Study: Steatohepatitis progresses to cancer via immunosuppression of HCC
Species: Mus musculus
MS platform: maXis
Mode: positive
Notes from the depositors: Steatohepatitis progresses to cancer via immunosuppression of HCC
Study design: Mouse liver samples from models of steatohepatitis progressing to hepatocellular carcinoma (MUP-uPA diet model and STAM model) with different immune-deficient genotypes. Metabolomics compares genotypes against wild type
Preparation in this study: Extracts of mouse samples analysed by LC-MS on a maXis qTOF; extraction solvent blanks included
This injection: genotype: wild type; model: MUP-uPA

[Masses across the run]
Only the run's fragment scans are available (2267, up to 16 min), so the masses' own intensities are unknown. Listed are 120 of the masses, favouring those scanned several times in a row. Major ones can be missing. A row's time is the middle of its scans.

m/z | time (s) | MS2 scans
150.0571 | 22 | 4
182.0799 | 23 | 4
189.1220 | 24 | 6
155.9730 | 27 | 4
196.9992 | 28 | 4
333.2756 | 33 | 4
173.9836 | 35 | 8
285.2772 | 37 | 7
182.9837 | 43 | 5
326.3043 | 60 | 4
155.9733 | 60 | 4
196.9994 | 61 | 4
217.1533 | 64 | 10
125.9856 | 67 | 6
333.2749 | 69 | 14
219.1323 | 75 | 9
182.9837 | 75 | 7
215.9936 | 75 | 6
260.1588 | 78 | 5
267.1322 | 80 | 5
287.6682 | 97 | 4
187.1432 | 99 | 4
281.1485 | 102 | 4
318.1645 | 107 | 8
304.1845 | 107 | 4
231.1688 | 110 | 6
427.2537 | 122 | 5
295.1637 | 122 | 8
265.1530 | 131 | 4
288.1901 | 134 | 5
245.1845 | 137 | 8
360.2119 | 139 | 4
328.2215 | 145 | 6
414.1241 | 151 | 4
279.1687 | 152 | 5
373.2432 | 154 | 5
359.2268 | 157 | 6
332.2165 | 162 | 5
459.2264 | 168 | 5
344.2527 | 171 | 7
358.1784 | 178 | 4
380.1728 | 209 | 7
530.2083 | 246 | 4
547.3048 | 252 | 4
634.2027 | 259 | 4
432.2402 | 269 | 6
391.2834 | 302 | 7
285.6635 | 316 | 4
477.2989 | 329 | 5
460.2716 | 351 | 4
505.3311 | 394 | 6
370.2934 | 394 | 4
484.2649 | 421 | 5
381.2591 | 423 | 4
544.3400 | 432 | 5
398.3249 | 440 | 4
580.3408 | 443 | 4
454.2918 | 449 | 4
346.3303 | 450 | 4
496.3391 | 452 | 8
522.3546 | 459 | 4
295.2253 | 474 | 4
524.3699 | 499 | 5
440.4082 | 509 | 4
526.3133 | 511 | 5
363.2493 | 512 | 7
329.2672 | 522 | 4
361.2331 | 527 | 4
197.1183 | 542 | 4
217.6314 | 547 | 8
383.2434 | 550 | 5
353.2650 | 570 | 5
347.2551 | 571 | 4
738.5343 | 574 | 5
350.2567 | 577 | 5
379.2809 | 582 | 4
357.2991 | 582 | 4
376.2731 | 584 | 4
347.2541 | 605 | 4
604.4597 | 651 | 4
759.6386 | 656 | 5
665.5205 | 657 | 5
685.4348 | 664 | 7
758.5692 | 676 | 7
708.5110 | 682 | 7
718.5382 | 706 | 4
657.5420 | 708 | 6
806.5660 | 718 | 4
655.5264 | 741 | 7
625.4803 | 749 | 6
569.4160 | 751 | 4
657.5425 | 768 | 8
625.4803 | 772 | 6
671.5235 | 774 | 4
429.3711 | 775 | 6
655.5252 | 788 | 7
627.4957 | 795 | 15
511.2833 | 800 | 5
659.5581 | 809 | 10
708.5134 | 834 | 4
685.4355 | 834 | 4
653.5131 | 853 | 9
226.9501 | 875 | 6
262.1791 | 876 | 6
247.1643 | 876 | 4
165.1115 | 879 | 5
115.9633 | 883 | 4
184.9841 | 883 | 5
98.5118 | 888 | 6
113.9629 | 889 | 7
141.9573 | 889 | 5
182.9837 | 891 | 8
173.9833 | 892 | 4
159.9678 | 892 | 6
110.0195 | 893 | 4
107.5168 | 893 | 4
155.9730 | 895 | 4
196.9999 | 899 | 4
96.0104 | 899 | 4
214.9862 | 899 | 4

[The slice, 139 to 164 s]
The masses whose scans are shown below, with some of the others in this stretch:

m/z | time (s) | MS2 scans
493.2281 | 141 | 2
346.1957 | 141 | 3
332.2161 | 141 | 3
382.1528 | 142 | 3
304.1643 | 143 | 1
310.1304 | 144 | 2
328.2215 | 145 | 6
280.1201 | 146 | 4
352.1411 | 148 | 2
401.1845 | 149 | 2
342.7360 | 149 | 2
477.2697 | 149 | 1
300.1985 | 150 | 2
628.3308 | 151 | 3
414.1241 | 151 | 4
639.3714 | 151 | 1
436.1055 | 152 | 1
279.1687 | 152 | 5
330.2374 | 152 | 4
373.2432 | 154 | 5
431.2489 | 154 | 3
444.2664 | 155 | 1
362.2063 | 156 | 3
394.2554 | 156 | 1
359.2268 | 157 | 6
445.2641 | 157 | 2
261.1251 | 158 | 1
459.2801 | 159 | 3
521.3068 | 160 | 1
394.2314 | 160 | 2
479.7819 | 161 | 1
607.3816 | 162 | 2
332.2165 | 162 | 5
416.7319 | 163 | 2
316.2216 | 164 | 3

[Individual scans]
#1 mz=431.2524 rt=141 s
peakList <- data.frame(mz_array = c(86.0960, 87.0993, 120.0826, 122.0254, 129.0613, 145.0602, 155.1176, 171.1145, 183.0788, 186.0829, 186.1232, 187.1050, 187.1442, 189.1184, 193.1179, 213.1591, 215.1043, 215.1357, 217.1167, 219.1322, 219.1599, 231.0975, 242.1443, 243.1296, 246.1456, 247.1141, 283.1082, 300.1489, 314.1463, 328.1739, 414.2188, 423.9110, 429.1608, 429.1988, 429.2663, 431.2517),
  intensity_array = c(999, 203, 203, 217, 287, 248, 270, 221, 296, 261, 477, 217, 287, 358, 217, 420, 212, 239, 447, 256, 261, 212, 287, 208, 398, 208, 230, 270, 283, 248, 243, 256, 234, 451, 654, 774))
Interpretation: Ion C19H35N4O7+, likely [M+H]+ of C19H34N4O7; structure open. This scan alone may not settle the call.
Annotated peaks: 431.2517: C19H35N4O7+ (precursor); 414.2188: C19H32N3O7+ loss of NH3; 328.1739: C16H26NO6+; 314.1463: C17H20N3O3+; 247.1141: C11H19O6+; 246.1456: C10H20N3O4+; 243.1296: C6H19N4O6+; 231.0975: C9H15N2O5+; 219.1322: C9H19N2O4+; 217.1167: C9H17N2O4+; 215.1357: C10H19N2O3+; 215.1043: C14H15O2+; 213.1591: C11H21N2O2+; 193.1179: C7H17N2O4+; 187.1442: C9H19N2O2+; 187.1050: C8H15N2O3+; 186.1232: C8H16N3O2+; 183.0788: C13H11O+; 171.1145: C13H15+; 155.1176: C8H15N2O+; 145.0602: C5H9N2O3+; 86.0960: C5H12N+

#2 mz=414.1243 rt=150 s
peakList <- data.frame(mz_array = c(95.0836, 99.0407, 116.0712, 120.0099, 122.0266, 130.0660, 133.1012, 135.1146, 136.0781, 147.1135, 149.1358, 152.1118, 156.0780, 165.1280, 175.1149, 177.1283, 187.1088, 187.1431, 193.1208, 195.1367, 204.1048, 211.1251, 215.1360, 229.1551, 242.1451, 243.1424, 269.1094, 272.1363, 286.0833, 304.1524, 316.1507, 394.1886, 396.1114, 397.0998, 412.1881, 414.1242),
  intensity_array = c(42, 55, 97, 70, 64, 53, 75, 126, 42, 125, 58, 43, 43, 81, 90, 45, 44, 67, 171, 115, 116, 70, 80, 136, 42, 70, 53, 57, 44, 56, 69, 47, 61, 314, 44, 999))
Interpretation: Precursor loses NH3 to 397.0998, H2O to 396.1114. Small ions: 165.1280 C11H17O+, 116.0712 C5H10NO2+. Candidate ion formulas, none certain: C18H25ClN3O4S+, score 0.17. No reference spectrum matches.

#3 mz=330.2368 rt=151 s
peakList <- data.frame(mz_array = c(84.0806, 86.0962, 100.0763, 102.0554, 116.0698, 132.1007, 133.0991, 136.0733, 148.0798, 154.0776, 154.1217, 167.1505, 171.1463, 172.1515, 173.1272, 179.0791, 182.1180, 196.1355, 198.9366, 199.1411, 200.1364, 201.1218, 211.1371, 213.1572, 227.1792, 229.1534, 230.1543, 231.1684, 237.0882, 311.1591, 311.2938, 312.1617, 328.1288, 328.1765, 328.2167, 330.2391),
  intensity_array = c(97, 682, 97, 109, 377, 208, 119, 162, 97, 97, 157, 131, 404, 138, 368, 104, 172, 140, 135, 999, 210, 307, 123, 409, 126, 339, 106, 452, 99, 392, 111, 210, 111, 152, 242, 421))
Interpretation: Ion C16H32N3O4+, likely [M+H]+ of C16H31N3O4; structure open. This scan alone may not settle the call.
Annotated peaks: 330.2391: C16H32N3O4+ (precursor); 231.1684: C11H23N2O3+ loss of C5H9NO; 229.1534: C11H21N2O3+; 213.1572: C11H21N2O2+; 201.1218: C9H17N2O3+; 200.1364: C9H18N3O2+; 199.1411: C10H19N2O2+; 182.1180: C10H16NO2+; 179.0791: C9H11N2O2+; 173.1272: C8H17N2O2+; 171.1463: C9H19N2O+; 154.1217: C9H16NO+; 136.0733: C8H10NO+; 133.0991: C10H13+; 132.1007: C6H14NO2+; 116.0698: C5H10NO2+; 102.0554: C4H8NO2+; 100.0763: C5H10NO+; 86.0962: C5H12N+; 84.0806: C5H10N+
Ranked candidates for C16H31N3O4 [M+H]+: Ile-Val-Val, CCC(C)C(N)C(=O)NC(C(=O)NC(C(=O)O)C(C)C)C(C)C: 7%; Leu-Val-Val, CC(C)CC(N)C(=O)NC(C(=O)NC(C(=O)O)C(C)C)C(C)C: 5%; not listed: 88%

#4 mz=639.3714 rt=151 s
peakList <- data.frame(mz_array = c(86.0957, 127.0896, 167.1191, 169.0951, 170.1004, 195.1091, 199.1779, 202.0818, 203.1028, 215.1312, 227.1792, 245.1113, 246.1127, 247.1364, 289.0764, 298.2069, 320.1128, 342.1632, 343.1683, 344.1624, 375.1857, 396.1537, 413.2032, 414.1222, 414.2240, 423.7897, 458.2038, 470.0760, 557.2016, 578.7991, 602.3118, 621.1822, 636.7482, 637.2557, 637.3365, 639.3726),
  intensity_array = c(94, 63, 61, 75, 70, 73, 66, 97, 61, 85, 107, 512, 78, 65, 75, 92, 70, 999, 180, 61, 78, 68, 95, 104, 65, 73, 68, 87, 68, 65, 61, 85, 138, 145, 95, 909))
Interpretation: Ion C30H51N6O9+, likely [M+H]+ of C30H50N6O9; structure open. This scan alone may not settle the call.
Annotated peaks: 639.3726: C30H51N6O9+ (precursor); 414.1222: C15H20N5O9+; 413.2032: C18H29N4O7+; 298.2069: C10H28N5O5+; 247.1364: C9H19N4O4+; 227.1792: C17H23+; 202.0818: C7H12N3O4+; 169.0951: C8H13N2O2+; 86.0957: C5H12N+

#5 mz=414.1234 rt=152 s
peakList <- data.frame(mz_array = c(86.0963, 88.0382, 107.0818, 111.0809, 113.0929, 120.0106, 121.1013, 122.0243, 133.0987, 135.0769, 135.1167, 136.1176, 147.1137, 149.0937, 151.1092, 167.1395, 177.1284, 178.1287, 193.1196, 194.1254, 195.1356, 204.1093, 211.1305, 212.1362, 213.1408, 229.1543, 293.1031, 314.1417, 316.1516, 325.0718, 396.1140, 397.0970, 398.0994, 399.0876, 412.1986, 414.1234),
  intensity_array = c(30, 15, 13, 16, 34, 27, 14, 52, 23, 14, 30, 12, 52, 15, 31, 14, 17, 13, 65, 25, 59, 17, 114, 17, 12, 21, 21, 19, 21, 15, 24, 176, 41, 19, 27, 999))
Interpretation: Precursor loses NH3 to 397.0970, H2O to 396.1140. Small ions: 135.1167 C10H15+, 121.1013 C9H13+, 88.0382 C3H6NO2+, 86.0963 C5H12N+. Often a marker: 86.0963 (leucine or isoleucine immonium); isomers are possible. Candidate ion formulas, none certain: C22H21N3NaO2S+, score 0.10; C18H25ClN3O4S+, score 0.08. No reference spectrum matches.

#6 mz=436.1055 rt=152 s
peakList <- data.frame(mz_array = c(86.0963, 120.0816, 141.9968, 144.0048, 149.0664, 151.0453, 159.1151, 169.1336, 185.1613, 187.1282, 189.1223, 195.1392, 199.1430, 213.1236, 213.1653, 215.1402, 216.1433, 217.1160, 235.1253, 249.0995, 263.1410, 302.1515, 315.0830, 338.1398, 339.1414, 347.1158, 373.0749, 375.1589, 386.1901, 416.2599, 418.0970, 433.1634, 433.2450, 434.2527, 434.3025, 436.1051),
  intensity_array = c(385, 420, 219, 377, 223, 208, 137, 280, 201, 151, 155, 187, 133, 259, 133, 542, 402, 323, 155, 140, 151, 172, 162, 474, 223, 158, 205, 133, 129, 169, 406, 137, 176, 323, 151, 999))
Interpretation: Precursor loses H2O to 418.0970. Small ions: 86.0963 C5H12N+. Often a marker: 86.0963 (leucine or isoleucine immonium); isomers are possible. Formula: undetermined. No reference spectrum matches.

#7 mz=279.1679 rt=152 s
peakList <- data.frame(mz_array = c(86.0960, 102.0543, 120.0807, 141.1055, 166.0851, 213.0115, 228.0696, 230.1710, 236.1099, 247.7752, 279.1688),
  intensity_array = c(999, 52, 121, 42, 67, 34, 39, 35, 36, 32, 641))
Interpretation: Likely H-Ile-Phe, CCC(C)C(N)C(=O)NC(Cc1ccccc1)C(=O)O or a close isomer (C15H22N2O3, [M+H]+).
Annotated peaks: 279.1688: C15H23N2O3+ (precursor); 166.0851: C9H12NO2+; 120.0807: C8H10N+; 102.0543: C4H8NO2+; 86.0960: C5H12N+
Ranked candidates for C15H22N2O3 [M+H]+: H-Ile-Phe, CCC(C)C(N)C(=O)NC(Cc1ccccc1)C(=O)O: 34%; H-Leu-Phe-OH, CC(C)CC(N)C(=O)NC(Cc1ccccc1)C(=O)O: 22%; not listed: 44%

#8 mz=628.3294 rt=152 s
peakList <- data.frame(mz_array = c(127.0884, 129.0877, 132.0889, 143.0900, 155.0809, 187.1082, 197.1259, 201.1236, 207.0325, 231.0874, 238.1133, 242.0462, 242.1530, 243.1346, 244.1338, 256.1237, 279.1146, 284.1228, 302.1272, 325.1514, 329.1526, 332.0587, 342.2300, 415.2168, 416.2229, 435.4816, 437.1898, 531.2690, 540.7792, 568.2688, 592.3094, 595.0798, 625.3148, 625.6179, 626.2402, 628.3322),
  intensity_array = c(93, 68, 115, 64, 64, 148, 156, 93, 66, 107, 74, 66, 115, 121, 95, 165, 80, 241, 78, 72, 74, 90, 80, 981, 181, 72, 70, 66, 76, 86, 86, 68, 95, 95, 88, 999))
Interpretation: Ion C27H46N7O10+, likely [M+H]+ of C27H45N7O10; structure open. This scan alone may not settle the call.
Annotated peaks: 628.3322: C27H46N7O10+ (precursor); 592.3094: C27H42N7O8+ loss of 2 H2O; 568.2688: C24H38N7O9+ loss of C3H8O; 531.2690: C22H39N6O9+ loss of C5H7NO; 256.1237: C6H18N5O6+; 238.1133: C6H16N5O5+; 201.1236: C9H17N2O3+; 187.1082: C8H15N2O3+; 155.0809: C7H11N2O2+

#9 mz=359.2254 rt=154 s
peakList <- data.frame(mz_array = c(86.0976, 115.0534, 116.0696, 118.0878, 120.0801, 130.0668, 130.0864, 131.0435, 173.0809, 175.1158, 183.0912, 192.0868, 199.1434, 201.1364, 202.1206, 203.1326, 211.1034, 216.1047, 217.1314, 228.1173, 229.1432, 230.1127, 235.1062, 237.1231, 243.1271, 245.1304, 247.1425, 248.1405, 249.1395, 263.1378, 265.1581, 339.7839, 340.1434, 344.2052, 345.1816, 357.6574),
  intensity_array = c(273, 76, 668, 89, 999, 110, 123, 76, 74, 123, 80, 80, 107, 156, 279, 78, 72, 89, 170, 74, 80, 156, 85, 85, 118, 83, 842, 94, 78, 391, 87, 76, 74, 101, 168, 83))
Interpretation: Ion C16H31N4O5+, likely [M+H]+ of C16H30N4O5; structure open. This scan alone may not settle the call.
Annotated peaks: 263.1378: C14H19N2O3+; 248.1405: C13H18N3O2+; 247.1425: C14H19N2O2+; 230.1127: C9H16N3O4+; 217.1314: C13H17N2O+; 211.1034: C5H15N4O5+; 202.1206: C13H16NO+; 201.1364: C13H17N2+; 199.1434: C10H19N2O2+; 192.0868: C7H14NO5+; 183.0912: C12H11N2+; 131.0435: C4H7N2O3+; 130.0864: C6H12NO2+; 120.0801: C8H10N+; 116.0696: C5H10NO2+; 115.0534: C9H7+; 86.0976: C5H12N+

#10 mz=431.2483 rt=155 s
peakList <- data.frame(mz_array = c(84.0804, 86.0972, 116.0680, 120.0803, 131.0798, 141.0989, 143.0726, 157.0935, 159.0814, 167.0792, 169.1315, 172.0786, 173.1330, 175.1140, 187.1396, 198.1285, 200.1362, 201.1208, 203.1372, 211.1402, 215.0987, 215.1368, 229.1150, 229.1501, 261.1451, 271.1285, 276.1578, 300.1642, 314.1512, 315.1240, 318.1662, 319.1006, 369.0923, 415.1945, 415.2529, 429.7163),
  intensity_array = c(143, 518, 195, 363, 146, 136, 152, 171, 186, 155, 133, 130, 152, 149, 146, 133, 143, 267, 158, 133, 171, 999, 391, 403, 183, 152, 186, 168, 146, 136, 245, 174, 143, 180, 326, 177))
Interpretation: Ion C19H35N4O7+, likely [M+H]+ of C19H34N4O7; structure open. This scan alone may not settle the call.
Annotated peaks: 314.1512: C17H20N3O3+; 276.1578: C16H22NO3+; 215.1368: C10H19N2O3+; 215.0987: C4H15N4O6+; 211.1402: C6H19N4O4+; 203.1372: C9H19N2O3+; 201.1208: C9H17N2O3+; 200.1362: C9H18N3O2+; 198.1285: C14H16N+; 173.1330: C13H17+; 169.1315: C9H17N2O+; 167.0792: C8H11N2O2+; 131.0798: C5H11N2O2+; 120.0803: C8H10N+; 86.0972: C5H12N+; 84.0804: C5H10N+

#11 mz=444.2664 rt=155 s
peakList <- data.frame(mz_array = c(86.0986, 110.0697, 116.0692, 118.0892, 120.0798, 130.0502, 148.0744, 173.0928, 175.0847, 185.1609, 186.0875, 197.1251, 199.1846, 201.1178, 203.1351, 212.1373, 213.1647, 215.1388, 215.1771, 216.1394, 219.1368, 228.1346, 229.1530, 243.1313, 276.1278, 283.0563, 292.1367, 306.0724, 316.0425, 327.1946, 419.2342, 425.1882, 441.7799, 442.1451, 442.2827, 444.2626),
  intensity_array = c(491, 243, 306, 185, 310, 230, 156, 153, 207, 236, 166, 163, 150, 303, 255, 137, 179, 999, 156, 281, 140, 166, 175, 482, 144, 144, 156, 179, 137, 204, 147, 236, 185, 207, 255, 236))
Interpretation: Small ions: 116.0692 C5H10NO2+. Formula: undetermined. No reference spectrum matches.

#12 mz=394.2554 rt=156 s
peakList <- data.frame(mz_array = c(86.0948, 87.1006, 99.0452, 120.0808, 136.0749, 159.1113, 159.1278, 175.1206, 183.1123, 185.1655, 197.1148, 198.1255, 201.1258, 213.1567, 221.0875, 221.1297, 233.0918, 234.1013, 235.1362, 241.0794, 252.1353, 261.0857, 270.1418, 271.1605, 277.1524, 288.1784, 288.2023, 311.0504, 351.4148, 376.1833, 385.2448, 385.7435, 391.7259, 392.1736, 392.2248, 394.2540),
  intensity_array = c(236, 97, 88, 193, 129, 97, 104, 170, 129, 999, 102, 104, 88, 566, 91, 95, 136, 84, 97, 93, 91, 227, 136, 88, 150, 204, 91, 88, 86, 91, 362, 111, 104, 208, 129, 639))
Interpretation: Small ions: 99.0452 C5H7O2+, 86.0948 C5H12N+. Often a marker: 86.0948 (leucine or isoleucine immonium); isomers are possible. Formula: undetermined. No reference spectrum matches.

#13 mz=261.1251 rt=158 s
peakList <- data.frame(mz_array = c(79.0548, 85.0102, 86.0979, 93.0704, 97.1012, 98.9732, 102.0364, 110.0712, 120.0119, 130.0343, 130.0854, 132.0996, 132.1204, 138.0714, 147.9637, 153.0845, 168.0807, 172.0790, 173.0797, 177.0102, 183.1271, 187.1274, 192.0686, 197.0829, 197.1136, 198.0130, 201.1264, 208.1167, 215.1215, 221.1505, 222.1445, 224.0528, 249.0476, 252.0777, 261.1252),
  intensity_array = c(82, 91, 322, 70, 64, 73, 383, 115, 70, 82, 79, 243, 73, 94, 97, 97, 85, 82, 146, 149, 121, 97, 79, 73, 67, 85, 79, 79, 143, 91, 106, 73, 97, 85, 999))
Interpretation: Tentative composition C11H21N2O3S+. This scan alone may not settle the call.

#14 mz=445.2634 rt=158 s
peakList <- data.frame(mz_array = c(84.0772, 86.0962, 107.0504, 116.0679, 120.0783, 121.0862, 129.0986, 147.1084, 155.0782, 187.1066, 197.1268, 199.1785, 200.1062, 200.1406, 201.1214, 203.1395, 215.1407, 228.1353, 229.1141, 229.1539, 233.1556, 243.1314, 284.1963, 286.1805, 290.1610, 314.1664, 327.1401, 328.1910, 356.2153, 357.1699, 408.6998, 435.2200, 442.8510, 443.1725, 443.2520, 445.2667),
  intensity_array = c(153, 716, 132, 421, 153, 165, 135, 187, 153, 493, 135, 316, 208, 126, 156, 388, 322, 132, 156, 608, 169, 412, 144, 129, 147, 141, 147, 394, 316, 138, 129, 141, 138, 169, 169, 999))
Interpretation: Ion C20H37N4O7+, likely [M+H]+ of C20H36N4O7; structure open. This scan alone may not settle the call.
Annotated peaks: 445.2667: C20H37N4O7+ (precursor); 356.2153: C17H30N3O5+ loss of C3H7NO2; 327.1401: C16H23O7+; 314.1664: C14H24N3O5+; 290.1610: C13H24NO6+; 286.1805: C18H24NO2+; 243.1314: C11H19N2O4+; 229.1539: C11H21N2O3+; 229.1141: C5H17N4O6+; 215.1407: C15H19O+; 201.1214: C9H17N2O3+; 200.1406: C14H18N+; 200.1062: C13H14NO+; 199.1785: C11H23N2O+; 197.1268: C10H17N2O2+; 187.1066: C8H15N2O3+; 121.0862: C5H13O3+; 120.0783: C8H10N+; 86.0962: C5H12N+

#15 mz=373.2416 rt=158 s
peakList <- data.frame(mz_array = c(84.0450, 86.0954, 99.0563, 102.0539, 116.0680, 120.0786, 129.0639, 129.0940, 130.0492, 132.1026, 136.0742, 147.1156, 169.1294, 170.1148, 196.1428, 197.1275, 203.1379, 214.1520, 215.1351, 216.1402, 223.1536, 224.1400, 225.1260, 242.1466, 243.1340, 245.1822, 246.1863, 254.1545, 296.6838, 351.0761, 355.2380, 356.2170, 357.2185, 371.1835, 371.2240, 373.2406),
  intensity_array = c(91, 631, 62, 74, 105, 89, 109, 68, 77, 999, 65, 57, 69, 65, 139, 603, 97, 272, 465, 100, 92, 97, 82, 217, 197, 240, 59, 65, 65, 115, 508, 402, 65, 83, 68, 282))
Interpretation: Ion C17H33N4O5+, likely [M+H]+ of C17H32N4O5; structure open.
Annotated peaks: 373.2406: C17H33N4O5+ (precursor); 356.2170: C17H30N3O5+ loss of NH3; 245.1822: C12H25N2O3+; 242.1466: C11H20N3O3+; 214.1520: C10H20N3O2+; 203.1379: C9H19N2O3+; 197.1275: C10H17N2O2+; 196.1428: C10H18N3O+; 147.1156: C11H15+; 136.0742: C8H10NO+; 132.1026: C6H14NO2+; 130.0492: C5H8NO3+; 129.0639: C5H9N2O2+; 120.0786: C8H10N+; 102.0539: C4H8NO2+; 99.0563: C4H7N2O+; 86.0954: C5H12N+; 84.0450: C4H6NO+
Ranked candidates for C17H32N4O5 [M+H]+: Gln-Leu-Leu, CC(C)CC(NC(=O)C(CC(C)C)NC(=O)C(N)CCC(N)=O)C(=O)O: 6%; Gln-Ile-Leu, CCC(C)C(NC(=O)C(N)CCC(N)=O)C(=O)NC(CC(C)C)C(=O)O: 4%; Gln-Leu-Ile, CCC(C)C(NC(=O)C(CC(C)C)NC(=O)C(N)CCC(N)=O)C(=O)O: 3%; not listed: 87%

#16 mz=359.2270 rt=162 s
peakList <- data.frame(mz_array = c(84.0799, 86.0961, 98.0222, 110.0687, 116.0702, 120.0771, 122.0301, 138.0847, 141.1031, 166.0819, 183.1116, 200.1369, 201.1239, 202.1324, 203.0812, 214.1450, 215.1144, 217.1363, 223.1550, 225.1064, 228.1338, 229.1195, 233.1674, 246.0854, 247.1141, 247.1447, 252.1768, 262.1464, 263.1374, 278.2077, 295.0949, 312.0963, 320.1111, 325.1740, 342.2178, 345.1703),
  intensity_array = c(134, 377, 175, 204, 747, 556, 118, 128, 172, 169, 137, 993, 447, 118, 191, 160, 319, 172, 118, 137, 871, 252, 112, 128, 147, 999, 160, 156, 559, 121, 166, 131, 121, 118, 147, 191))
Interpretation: Ion C16H31N4O5+, likely [M+H]+ of C16H30N4O5; structure open. This scan alone may not settle the call.
Annotated peaks: 278.2077: C12H28N3O4+ loss of C4H3NO; 263.1374: C14H19N2O3+; 252.1768: C11H26NO5+; 247.1447: C14H19N2O2+; 228.1338: C10H18N3O3+; 200.1369: C9H18N3O2+; 183.1116: C9H15N2O2+; 166.0819: C4H12N3O4+; 141.1031: C7H13N2O+; 138.0847: C3H12N3O3+; 120.0771: C3H10N3O2+; 116.0702: C5H10NO2+; 98.0222: C4H4NO2+; 86.0961: C5H12N+; 84.0799: C5H10N+

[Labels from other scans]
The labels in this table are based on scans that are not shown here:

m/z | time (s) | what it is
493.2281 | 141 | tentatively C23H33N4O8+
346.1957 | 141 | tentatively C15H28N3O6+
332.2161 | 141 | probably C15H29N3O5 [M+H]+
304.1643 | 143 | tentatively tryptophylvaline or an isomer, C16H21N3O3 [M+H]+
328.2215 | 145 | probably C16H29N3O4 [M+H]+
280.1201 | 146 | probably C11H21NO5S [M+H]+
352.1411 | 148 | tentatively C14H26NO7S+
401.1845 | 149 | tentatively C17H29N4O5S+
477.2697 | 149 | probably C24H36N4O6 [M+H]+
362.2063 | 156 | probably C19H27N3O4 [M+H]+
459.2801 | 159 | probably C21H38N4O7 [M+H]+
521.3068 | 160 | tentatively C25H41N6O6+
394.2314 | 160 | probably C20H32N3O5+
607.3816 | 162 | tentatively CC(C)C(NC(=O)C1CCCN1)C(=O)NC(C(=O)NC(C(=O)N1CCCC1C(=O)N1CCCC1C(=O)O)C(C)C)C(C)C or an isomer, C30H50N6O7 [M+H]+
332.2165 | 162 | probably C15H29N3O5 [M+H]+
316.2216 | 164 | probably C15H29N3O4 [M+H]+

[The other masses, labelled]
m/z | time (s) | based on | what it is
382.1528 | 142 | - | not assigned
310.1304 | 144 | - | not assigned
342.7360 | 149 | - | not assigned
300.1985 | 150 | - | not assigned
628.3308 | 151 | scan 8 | probably C27H45N7O10 [M+H]+
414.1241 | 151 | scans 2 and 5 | not assigned
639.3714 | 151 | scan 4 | probably C30H50N6O9 [M+H]+
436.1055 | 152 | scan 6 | not assigned
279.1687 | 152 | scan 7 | likely H-Ile-Phe or an isomer, C15H22N2O3 [M+H]+
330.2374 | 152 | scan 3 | probably C16H31N3O4 [M+H]+
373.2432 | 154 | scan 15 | probably C17H32N4O5 [M+H]+
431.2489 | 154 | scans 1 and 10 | probably C19H34N4O7 [M+H]+
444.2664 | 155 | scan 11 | not assigned
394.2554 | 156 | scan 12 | not assigned
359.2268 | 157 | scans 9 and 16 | probably C16H30N4O5 [M+H]+
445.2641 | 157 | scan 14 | probably C20H36N4O7 [M+H]+
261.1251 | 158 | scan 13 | tentatively C11H21N2O3S+
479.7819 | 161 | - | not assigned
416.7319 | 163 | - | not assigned